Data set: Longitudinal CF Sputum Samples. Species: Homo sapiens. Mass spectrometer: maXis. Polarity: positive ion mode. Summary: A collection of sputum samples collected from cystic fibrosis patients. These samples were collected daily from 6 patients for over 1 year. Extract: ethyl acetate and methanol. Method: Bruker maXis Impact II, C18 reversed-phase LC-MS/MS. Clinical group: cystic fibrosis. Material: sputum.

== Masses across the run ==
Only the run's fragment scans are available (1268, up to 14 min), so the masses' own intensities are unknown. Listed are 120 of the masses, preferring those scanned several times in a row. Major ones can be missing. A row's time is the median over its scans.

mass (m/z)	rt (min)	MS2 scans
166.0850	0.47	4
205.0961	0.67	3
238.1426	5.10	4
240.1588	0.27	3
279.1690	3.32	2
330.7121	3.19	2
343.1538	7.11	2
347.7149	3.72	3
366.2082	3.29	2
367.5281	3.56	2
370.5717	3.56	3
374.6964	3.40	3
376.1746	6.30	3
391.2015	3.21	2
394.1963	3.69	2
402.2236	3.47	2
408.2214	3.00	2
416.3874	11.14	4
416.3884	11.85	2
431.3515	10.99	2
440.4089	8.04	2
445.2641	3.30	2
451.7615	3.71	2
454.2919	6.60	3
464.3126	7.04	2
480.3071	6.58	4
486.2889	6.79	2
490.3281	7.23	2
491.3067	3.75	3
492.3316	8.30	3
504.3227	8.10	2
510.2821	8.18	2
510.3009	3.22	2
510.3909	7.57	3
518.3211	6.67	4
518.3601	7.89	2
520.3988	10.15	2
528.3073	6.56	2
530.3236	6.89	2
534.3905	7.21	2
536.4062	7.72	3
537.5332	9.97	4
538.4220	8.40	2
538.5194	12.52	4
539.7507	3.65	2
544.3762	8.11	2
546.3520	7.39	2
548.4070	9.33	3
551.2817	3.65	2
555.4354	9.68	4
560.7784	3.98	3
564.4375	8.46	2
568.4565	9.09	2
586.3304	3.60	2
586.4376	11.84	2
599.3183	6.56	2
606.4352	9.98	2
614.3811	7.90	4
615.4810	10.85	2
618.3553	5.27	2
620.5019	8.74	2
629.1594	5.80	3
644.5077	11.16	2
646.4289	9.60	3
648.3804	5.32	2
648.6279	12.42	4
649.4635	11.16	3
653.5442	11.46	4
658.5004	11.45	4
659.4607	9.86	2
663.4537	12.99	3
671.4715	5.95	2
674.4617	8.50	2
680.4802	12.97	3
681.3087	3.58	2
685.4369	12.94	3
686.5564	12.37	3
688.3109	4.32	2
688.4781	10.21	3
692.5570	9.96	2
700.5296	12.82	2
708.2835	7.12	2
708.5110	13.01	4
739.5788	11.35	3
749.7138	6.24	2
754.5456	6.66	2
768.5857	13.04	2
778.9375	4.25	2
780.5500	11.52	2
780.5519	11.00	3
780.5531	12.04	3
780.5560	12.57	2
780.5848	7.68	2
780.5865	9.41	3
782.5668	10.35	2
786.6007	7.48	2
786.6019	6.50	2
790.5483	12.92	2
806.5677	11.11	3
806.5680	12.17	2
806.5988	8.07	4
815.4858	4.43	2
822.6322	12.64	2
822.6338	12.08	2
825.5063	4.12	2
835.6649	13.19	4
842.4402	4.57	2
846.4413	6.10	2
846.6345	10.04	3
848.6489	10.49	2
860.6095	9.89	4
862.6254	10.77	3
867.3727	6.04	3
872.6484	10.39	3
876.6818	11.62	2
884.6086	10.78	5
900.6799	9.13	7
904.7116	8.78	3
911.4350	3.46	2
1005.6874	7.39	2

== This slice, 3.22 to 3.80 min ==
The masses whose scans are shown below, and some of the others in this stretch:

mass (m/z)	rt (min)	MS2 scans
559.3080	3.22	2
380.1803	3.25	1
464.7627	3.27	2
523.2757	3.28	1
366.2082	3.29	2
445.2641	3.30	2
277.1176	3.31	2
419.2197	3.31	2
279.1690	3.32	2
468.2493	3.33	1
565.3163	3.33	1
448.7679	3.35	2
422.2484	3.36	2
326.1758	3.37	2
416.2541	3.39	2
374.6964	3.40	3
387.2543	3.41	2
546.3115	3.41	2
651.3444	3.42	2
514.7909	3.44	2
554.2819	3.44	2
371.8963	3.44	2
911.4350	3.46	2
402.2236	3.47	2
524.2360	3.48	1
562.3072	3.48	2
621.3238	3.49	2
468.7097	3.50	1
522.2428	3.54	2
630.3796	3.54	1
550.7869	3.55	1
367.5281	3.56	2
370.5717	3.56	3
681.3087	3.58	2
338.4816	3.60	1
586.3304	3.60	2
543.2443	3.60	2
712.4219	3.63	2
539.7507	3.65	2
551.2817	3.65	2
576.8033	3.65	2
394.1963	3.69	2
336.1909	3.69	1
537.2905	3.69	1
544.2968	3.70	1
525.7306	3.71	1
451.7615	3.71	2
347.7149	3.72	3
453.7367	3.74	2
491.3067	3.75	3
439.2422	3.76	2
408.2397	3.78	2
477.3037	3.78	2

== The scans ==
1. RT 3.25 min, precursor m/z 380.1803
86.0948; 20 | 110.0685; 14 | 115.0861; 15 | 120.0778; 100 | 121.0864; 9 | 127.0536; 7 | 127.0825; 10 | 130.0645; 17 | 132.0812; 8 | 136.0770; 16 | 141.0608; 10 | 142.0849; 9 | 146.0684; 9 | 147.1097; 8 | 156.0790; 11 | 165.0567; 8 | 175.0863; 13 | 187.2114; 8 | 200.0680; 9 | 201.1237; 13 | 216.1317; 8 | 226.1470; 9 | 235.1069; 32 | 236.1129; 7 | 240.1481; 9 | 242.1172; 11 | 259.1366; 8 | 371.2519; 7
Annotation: Tentatively Asp-Phe-Val, CC(C)C(NC(=O)C(Cc1ccccc1)NC(=O)C(N)CC(=O)O)C(=O)O or a related isomer (C18H25N3O6, [M+H]+). A better scan would help confirm this. (p = 0.51).
Peaks: 115.0861 = C5H11N2O+ | 127.0536 = C10H7+ | 130.0645 = C9H8N+ | 142.0849 = C7H12NO2+ | 156.0790 = C11H10N+ | 175.0863 = C10H11N2O+ | 201.1237 = C12H15N3+• | 216.1317 = C9H18N3O3+ | 235.1069 = C12H15N2O3+ | 240.1481 = C15H18N3+ | 242.1172 = C15H16NO2+

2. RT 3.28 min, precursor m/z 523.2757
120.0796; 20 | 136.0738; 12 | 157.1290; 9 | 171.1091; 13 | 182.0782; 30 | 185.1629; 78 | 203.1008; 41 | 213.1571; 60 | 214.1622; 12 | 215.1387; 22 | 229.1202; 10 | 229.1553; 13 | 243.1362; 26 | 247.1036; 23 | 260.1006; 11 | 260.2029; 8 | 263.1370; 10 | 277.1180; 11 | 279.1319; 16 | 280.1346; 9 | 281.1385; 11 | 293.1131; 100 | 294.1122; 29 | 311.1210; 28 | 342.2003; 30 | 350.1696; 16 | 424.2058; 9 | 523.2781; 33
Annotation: Likely formula C25H38N4O8 ([M+H]+, ion C25H39N4O8+). (p = 0.95). Class: Polypeptides.
Peaks: 120.0796 = C8H10N+ | 185.1629 = C10H21N2O+ | 203.1008 = C8H15N2O4+ | 213.1571 = C11H21N2O2+ | 215.1387 = C10H19N2O3+ | 229.1202 = C15H17O2+ | 229.1553 = C14H19N3+• | 243.1362 = C16H19O2+ | 260.1006 = C13H14N3O3+ | 263.1370 = C14H19N2O3+ | 277.1180 = C14H17N2O4+ | 279.1319 = C14H19N2O4+ | 281.1385 = C16H17N4O+ | 311.1210 = C14H19N2O6+ | 342.2003 = C16H28N3O5+ | 350.1696 = C17H24N3O5+ | 424.2058 = C20H30N3O7+ (C5H9NO lost) | 523.2781 = precursor

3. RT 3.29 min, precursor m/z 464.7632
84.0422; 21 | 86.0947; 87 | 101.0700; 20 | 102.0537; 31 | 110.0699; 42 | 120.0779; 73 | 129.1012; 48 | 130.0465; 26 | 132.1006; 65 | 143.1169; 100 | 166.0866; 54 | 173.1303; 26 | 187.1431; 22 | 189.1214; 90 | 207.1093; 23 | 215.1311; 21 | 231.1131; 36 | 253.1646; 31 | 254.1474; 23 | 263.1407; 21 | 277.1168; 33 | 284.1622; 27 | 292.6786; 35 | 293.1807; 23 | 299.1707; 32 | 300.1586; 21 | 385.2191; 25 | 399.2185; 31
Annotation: Low-mass fragments fit 110.0699 C5H8N3+, 102.0537 C4H8NO2+, 101.0700 C4H9N2O+. Formula: undetermined. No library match.

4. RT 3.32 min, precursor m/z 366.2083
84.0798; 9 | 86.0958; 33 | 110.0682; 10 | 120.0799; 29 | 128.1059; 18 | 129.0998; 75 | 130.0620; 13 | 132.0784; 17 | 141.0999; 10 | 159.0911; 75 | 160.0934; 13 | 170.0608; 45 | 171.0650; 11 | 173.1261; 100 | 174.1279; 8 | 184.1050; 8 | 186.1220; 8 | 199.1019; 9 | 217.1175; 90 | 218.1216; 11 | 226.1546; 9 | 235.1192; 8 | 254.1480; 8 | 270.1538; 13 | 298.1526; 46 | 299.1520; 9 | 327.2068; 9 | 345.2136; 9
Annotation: Low-mass fragments fit 120.0799 C8H10N+, 86.0958 C5H12N+, 84.0798 C5H10N+. Formula: undetermined. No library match.

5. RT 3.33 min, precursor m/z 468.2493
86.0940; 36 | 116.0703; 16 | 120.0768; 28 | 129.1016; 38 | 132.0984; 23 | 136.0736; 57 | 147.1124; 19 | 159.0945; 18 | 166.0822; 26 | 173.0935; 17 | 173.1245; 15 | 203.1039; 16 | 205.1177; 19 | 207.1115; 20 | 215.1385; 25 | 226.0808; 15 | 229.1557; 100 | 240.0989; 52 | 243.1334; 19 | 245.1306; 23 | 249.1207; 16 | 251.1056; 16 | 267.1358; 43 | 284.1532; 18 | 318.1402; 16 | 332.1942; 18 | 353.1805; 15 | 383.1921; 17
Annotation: Low-mass fragments fit 129.1016 C6H13N2O+, 116.0703 C5H10NO2+. Formula: undetermined. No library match.

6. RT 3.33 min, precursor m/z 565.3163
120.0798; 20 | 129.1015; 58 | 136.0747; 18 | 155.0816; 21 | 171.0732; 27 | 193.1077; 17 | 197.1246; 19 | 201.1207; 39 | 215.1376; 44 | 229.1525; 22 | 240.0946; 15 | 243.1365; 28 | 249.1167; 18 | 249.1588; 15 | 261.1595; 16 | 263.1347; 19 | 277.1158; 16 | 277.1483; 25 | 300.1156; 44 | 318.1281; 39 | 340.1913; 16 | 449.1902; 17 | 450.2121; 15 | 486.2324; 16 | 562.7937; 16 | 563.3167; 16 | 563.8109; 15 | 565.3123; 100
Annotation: Low-mass fragments fit 120.0798 C8H10N+. Formula: undetermined. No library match.

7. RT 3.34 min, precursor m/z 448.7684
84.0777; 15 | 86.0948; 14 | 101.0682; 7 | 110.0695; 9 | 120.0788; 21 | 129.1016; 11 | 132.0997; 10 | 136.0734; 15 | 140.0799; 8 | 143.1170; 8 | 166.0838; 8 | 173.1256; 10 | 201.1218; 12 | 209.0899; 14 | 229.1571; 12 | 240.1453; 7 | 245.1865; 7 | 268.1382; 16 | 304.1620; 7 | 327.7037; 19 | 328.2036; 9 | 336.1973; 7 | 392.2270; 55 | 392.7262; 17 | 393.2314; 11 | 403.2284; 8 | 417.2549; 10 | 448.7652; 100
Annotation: Low-mass fragments fit 129.1016 C6H13N2O+. Formula: undetermined. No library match.

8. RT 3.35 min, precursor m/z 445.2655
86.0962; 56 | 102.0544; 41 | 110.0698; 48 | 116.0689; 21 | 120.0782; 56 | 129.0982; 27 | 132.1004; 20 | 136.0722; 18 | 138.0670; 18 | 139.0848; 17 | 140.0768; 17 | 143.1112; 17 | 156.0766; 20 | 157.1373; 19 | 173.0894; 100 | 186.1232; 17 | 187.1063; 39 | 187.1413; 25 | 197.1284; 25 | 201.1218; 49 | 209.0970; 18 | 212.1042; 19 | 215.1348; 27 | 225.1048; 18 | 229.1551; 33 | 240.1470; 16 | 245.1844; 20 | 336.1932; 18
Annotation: Likely formula C20H36N4O7 ([M+H]+, ion C20H37N4O7+). A better scan would help confirm this. (p = 0.83).
Peaks: 86.0962 = C5H12N+ | 102.0544 = C4H8NO2+ | 110.0698 = C5H8N3+ | 132.1004 = C6H14NO2+ | 138.0670 = C8H10O2+• | 139.0848 = C7H11N2O+ | 186.1232 = C8H16N3O2+ | 187.1063 = C8H15N2O3+ | 201.1218 = C9H17N2O3+ | 212.1042 = C12H12N4+• | 229.1551 = C14H19N3+• | 240.1470 = C15H18N3+ | 245.1844 = C12H25N2O3+

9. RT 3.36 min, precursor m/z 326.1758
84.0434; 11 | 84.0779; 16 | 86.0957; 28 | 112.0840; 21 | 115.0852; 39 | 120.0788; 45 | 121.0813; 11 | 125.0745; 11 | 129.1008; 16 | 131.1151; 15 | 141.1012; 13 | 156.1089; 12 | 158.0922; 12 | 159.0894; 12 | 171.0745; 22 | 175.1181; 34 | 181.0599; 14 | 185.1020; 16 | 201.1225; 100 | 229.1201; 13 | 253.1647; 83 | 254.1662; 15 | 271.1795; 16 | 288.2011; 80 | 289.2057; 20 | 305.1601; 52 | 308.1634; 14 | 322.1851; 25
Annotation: Losses from the precursor: H2O to 308.1634. Low-mass fragments fit 115.0852 C5H11N2O+, 86.0957 C5H12N+, 84.0434 C4H6NO+. Formula: undetermined. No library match.

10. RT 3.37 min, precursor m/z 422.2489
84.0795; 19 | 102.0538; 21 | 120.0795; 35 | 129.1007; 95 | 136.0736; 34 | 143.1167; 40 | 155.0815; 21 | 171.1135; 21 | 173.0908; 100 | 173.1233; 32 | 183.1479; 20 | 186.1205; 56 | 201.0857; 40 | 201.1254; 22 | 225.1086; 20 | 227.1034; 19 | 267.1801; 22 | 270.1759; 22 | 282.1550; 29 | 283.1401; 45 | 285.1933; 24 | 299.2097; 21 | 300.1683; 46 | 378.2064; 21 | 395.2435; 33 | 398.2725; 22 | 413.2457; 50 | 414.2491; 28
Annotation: Low-mass fragments fit 173.0908 C7H13N2O3+, 120.0795 C8H10N+, 102.0538 C4H8NO2+, 84.0795 C5H10N+. Formula: undetermined. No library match.

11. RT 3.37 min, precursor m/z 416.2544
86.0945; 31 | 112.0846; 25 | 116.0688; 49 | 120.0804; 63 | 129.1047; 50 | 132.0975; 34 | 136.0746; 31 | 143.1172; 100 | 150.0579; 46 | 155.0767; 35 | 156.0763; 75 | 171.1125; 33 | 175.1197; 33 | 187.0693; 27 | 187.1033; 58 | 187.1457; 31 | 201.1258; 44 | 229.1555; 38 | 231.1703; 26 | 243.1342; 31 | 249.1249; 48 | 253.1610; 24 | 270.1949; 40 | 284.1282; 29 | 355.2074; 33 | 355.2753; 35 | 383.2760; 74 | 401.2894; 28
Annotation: Losses from the precursor: C6H10O4 to 270.1949. Low-mass fragments fit 143.1172 C7H15N2O+, 120.0804 C8H10N+. Formula: undetermined. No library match.

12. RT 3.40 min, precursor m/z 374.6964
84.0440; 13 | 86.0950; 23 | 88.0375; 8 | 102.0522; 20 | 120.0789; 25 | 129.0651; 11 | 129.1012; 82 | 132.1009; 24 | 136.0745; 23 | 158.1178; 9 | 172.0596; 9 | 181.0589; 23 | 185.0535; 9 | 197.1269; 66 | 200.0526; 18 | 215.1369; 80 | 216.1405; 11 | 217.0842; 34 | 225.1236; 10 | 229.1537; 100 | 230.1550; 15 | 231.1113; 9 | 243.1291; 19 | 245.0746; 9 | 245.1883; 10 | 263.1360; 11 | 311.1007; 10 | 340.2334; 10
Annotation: Low-mass fragments fit 129.0651 C5H9N2O2+, 86.0950 C5H12N+, 84.0440 C4H6NO+. Formula: undetermined. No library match.

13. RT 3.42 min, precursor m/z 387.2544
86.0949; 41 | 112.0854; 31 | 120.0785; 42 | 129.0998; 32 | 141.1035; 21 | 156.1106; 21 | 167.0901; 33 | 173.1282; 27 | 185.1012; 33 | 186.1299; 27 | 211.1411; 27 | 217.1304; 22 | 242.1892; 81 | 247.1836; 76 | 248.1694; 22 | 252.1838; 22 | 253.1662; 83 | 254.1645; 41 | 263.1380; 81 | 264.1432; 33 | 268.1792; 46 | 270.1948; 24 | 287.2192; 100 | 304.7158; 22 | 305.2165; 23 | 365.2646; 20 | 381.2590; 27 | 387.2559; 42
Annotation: Low-mass fragments fit 112.0854 C5H10N3+, 86.0949 C5H12N+. Formula: undetermined. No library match.

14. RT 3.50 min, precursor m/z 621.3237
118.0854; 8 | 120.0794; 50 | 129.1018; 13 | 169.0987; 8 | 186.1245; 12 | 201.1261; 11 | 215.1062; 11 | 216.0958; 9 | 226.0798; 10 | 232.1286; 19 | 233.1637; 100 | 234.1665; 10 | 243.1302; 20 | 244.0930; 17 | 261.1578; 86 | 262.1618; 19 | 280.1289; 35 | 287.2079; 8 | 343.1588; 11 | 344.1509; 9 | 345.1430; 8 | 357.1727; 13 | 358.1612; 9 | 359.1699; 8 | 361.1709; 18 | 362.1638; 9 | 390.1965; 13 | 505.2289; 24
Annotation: Likely formula C29H44N6O9 ([M+H]+, ion C29H45N6O9+). (p = 0.96). Class: Carboxylic acids and derivatives.
Candidates for C29H44N6O9 [M+H]+, with the chance of each: 0.06 CCC(C)C(NC(=O)C(N)Cc1ccccc1)C(=O)NC(CCC(=O)O)C(=O)NC(CC(N)=O)C(=O)NC(C(=O)O)C(C)C (in silico) | 0.05 CC(C)CC(NC(=O)C(N)Cc1ccccc1)C(=O)NC(CCC(=O)O)C(=O)NC(CC(N)=O)C(=O)NC(C(=O)O)C(C)C (in silico) | 0.89 something else
Peaks: 118.0854 = C5H12NO2+ | 120.0794 = C8H10N+ | 129.1018 = C6H13N2O+ | 201.1261 = C14H17O+ | 215.1062 = C14H15O2+ | 216.0958 = C8H14N3O4+ | 226.0798 = C9H12N3O4+ | 232.1286 = C9H18N3O4+ | 233.1637 = C14H21N2O+ | 243.1302 = C9H17N5O3+• | 261.1578 = C15H21N2O2+ | 343.1588 = C14H23N4O6+ | 345.1430 = C18H21N2O5+ | 357.1727 = C15H25N4O6+ | 359.1699 = C18H23N4O4+ | 362.1638 = C13H24N5O7+ | 390.1965 = C15H28N5O7+

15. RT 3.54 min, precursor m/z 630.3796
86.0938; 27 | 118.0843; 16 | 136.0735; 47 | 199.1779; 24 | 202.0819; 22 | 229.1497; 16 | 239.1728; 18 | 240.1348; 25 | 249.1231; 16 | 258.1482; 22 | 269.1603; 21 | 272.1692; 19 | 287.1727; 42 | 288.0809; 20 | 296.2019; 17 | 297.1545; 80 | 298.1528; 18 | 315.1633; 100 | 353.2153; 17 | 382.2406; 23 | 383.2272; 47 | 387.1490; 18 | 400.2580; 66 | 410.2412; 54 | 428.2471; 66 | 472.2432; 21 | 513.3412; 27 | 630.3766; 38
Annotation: Likely formula C28H51N7O9 ([M+H]+, ion C28H52N7O9+). (p = 0.93).
Peaks: 136.0735 = C6H8N4+• | 239.1728 = C13H23N2O2+ | 249.1231 = C13H17N2O3+ | 258.1482 = C16H20NO2+ | 272.1692 = C11H22N5O3+ | 287.1727 = C17H23N2O2+ | 296.2019 = C9H26N7O4+ | 297.1545 = C13H21N4O4+ | 298.1528 = C17H20N3O2+ | 387.1490 = C15H23N4O8+ | 428.2471 = C19H34N5O6+ | 472.2432 = C25H34N3O6+ | 513.3412 = C27H43N7O3+• | 630.3766 = precursor

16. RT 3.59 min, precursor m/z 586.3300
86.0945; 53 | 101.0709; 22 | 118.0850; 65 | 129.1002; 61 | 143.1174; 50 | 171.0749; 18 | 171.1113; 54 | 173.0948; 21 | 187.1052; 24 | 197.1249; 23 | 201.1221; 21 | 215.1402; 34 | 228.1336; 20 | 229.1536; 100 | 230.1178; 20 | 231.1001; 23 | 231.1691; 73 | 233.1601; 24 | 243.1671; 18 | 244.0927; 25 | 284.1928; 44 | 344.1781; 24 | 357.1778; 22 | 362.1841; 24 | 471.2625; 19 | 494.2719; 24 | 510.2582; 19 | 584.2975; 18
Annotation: Low-mass fragments fit 171.0749 C7H11N2O3+, 143.1174 C7H15N2O+, 118.0850 C5H12NO2+, 101.0709 C4H9N2O+. Formula: undetermined. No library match.

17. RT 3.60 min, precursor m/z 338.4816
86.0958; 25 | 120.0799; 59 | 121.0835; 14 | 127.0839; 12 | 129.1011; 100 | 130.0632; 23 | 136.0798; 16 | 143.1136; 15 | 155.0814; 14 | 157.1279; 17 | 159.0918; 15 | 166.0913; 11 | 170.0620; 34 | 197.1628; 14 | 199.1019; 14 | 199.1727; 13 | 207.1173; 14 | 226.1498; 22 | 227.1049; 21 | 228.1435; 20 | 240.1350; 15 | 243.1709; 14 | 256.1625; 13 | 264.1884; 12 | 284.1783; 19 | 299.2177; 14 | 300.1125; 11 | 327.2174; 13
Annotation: Low-mass fragments fit 120.0799 C8H10N+, 86.0958 C5H12N+. Formula: undetermined. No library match.

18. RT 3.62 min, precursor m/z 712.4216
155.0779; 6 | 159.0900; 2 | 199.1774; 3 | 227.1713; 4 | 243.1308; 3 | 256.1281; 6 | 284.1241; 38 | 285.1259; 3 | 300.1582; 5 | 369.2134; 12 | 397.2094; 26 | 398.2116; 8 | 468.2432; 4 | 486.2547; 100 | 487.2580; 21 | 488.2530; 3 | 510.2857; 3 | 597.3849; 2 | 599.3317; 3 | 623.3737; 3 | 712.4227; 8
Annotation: Likely formula C33H57N7O10 ([M+H]+, ion C33H58N7O10+). (p = 0.92). Class: Carboxylic acids and derivatives.
Peaks: 284.1241 = C13H14N7O+ | 300.1582 = C18H22NO3+ | 486.2547 = C21H36N5O8+ | 712.4227 = precursor

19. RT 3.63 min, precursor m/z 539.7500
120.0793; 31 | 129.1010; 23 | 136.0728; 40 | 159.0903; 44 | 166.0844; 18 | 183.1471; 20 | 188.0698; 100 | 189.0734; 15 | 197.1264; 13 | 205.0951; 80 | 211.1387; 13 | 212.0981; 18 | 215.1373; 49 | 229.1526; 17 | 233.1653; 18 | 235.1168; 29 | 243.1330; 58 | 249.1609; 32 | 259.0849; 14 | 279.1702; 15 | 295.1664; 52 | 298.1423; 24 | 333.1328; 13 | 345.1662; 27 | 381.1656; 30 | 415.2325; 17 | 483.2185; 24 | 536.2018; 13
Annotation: Low-mass fragments fit 159.0903 C10H11N2+, 120.0793 C8H10N+. Formula: undetermined. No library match.

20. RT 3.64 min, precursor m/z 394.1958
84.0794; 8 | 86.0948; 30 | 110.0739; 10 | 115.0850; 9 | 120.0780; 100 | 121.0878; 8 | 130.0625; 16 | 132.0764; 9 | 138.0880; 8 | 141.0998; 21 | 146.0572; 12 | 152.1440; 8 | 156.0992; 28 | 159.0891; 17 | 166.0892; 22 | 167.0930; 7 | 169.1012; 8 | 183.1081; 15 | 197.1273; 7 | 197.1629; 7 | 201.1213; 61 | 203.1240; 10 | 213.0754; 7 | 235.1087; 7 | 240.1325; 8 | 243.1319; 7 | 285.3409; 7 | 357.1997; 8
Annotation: Likely formula C19H27N3O6 ([M+H]+, ion C19H28N3O6+). (p = 0.92).
Candidates for C19H27N3O6 [M+H]+, with the chance of each: 0.08 Asp-Leu-Phe, CC(C)CC(NC(=O)C(N)CC(=O)O)C(=O)NC(Cc1ccccc1)C(=O)O | 0.07 Asp-Ile-Phe, CCC(C)C(NC(=O)C(N)CC(=O)O)C(=O)NC(Cc1ccccc1)C(=O)O | 0.05 Leu-Asp-Phe, CC(C)CC(N)C(=O)NC(CC(=O)O)C(=O)NC(Cc1ccccc1)C(=O)O | 0.04 Glu-Val-Phe, CC(C)C(NC(=O)C(N)CCC(=O)O)C(=O)NC(Cc1ccccc1)C(=O)O | 0.04 Leu-Phe-Asp, CC(C)CC(N)C(=O)NC(Cc1ccccc1)C(=O)NC(CC(=O)O)C(=O)O | 0.72 something else
Peaks: 84.0794 = C5H10N+ | 115.0850 = C5H11N2O+ | 132.0764 = C4H10N3O2+ | 197.1273 = C10H17N2O2+ | 197.1629 = C11H21N2O+ | 201.1213 = C9H17N2O3+ | 213.0754 = C10H13O5+ | 235.1087 = C17H15O+ | 240.1325 = C11H18N3O3+ | 243.1319 = C11H19N2O4+

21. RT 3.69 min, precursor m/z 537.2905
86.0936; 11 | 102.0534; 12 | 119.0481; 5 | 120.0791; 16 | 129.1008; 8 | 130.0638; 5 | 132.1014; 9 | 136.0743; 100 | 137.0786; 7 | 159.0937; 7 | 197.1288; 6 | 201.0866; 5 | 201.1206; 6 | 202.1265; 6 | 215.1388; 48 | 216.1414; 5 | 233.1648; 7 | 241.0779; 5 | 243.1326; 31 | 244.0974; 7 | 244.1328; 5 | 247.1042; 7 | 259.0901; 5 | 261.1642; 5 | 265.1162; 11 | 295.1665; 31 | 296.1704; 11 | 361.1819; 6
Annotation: Likely formula C26H40N4O8 ([M+H]+, ion C26H41N4O8+). (p = 0.96). Class: Polypeptides.
Peaks: 102.0534 = C4H8NO2+ | 119.0481 = C8H7O+ | 120.0791 = C8H10N+ | 129.1008 = C6H13N2O+ | 130.0638 = C9H8N+ | 132.1014 = C6H14NO2+ | 136.0743 = C8H10NO+ | 201.0866 = C8H13N2O4+ | 215.1388 = C10H19N2O3+ | 243.1326 = C11H19N2O4+ | 244.1328 = C15H18NO2+ | 259.0901 = C10H15N2O6+ | 265.1162 = C13H17N2O4+ | 295.1665 = C20H23O2+

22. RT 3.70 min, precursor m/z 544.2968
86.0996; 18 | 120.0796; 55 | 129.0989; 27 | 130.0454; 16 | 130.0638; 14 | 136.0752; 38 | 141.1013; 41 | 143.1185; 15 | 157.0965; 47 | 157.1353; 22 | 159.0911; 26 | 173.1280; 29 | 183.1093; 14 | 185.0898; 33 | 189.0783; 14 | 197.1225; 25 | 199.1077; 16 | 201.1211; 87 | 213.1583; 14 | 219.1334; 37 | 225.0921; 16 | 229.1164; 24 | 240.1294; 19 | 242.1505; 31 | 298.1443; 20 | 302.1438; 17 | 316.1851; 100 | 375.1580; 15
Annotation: Best ion formula, uncertain: C24H42N5O9+. (p = 0.80).
Peaks: 120.0796 = C8H10N+ | 130.0638 = C9H8N+ | 136.0752 = C8H10NO+ | 141.1013 = C7H13N2O+ | 157.0965 = C7H13N2O2+ | 159.0911 = C10H11N2+ | 173.1280 = C8H17N2O2+ | 183.1093 = C7H13N5O+• | 197.1225 = C5H17N4O4+ | 201.1211 = C9H17N2O3+ | 213.1583 = C11H21N2O2+ | 219.1334 = C9H19N2O4+ | 229.1164 = C10H17N2O4+ | 240.1294 = C6H18N5O5+ | 298.1443 = C21H18N2+• | 316.1851 = C14H26N3O5+

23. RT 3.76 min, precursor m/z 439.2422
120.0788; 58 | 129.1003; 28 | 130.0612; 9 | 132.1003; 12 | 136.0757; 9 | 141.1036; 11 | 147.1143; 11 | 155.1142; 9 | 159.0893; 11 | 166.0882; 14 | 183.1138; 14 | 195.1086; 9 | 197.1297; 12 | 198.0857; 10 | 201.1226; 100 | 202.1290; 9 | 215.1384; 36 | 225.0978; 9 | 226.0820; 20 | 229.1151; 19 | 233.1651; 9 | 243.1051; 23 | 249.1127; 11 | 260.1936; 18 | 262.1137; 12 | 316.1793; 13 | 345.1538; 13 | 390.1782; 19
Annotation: Best ion formula, uncertain: C22H35N2O7+. A better scan would help confirm this.

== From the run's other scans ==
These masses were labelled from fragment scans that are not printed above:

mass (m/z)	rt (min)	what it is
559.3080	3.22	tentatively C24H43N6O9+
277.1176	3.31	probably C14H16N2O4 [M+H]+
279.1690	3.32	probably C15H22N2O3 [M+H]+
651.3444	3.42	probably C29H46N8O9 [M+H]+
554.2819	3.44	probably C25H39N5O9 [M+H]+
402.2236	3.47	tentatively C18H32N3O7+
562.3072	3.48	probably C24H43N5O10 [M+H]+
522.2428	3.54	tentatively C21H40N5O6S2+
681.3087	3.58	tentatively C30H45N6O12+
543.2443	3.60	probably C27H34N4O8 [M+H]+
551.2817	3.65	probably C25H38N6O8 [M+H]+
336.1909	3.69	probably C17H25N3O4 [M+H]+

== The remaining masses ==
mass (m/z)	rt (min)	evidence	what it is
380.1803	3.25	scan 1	tentatively Asp-Phe-Val or an isomer, C18H25N3O6 [M+H]+
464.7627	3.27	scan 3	unlabelled
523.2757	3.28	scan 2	probably C25H38N4O8 [M+H]+
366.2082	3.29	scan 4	unlabelled
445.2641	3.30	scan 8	probably C20H36N4O7 [M+H]+
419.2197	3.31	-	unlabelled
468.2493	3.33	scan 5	unlabelled
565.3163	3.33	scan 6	unlabelled
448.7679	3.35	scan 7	unlabelled
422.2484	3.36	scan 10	unlabelled
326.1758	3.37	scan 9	unlabelled
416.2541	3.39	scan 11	unlabelled
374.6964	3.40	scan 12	unlabelled
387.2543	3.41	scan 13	unlabelled
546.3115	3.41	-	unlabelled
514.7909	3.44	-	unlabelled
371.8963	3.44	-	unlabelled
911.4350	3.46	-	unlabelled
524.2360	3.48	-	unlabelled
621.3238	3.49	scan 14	probably C29H44N6O9 [M+H]+
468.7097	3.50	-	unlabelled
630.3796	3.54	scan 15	probably C28H51N7O9 [M+H]+
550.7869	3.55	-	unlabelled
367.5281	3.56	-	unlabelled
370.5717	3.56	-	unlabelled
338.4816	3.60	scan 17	unlabelled
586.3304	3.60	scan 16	unlabelled
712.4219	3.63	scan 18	probably C33H57N7O10 [M+H]+
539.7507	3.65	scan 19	unlabelled
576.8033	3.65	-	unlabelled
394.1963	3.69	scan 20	probably C19H27N3O6 [M+H]+
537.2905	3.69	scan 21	probably C26H40N4O8 [M+H]+
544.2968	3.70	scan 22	tentatively C24H42N5O9+
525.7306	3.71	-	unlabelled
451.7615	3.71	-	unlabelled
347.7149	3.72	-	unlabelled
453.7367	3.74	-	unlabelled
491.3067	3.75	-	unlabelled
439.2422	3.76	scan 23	tentatively C22H35N2O7+
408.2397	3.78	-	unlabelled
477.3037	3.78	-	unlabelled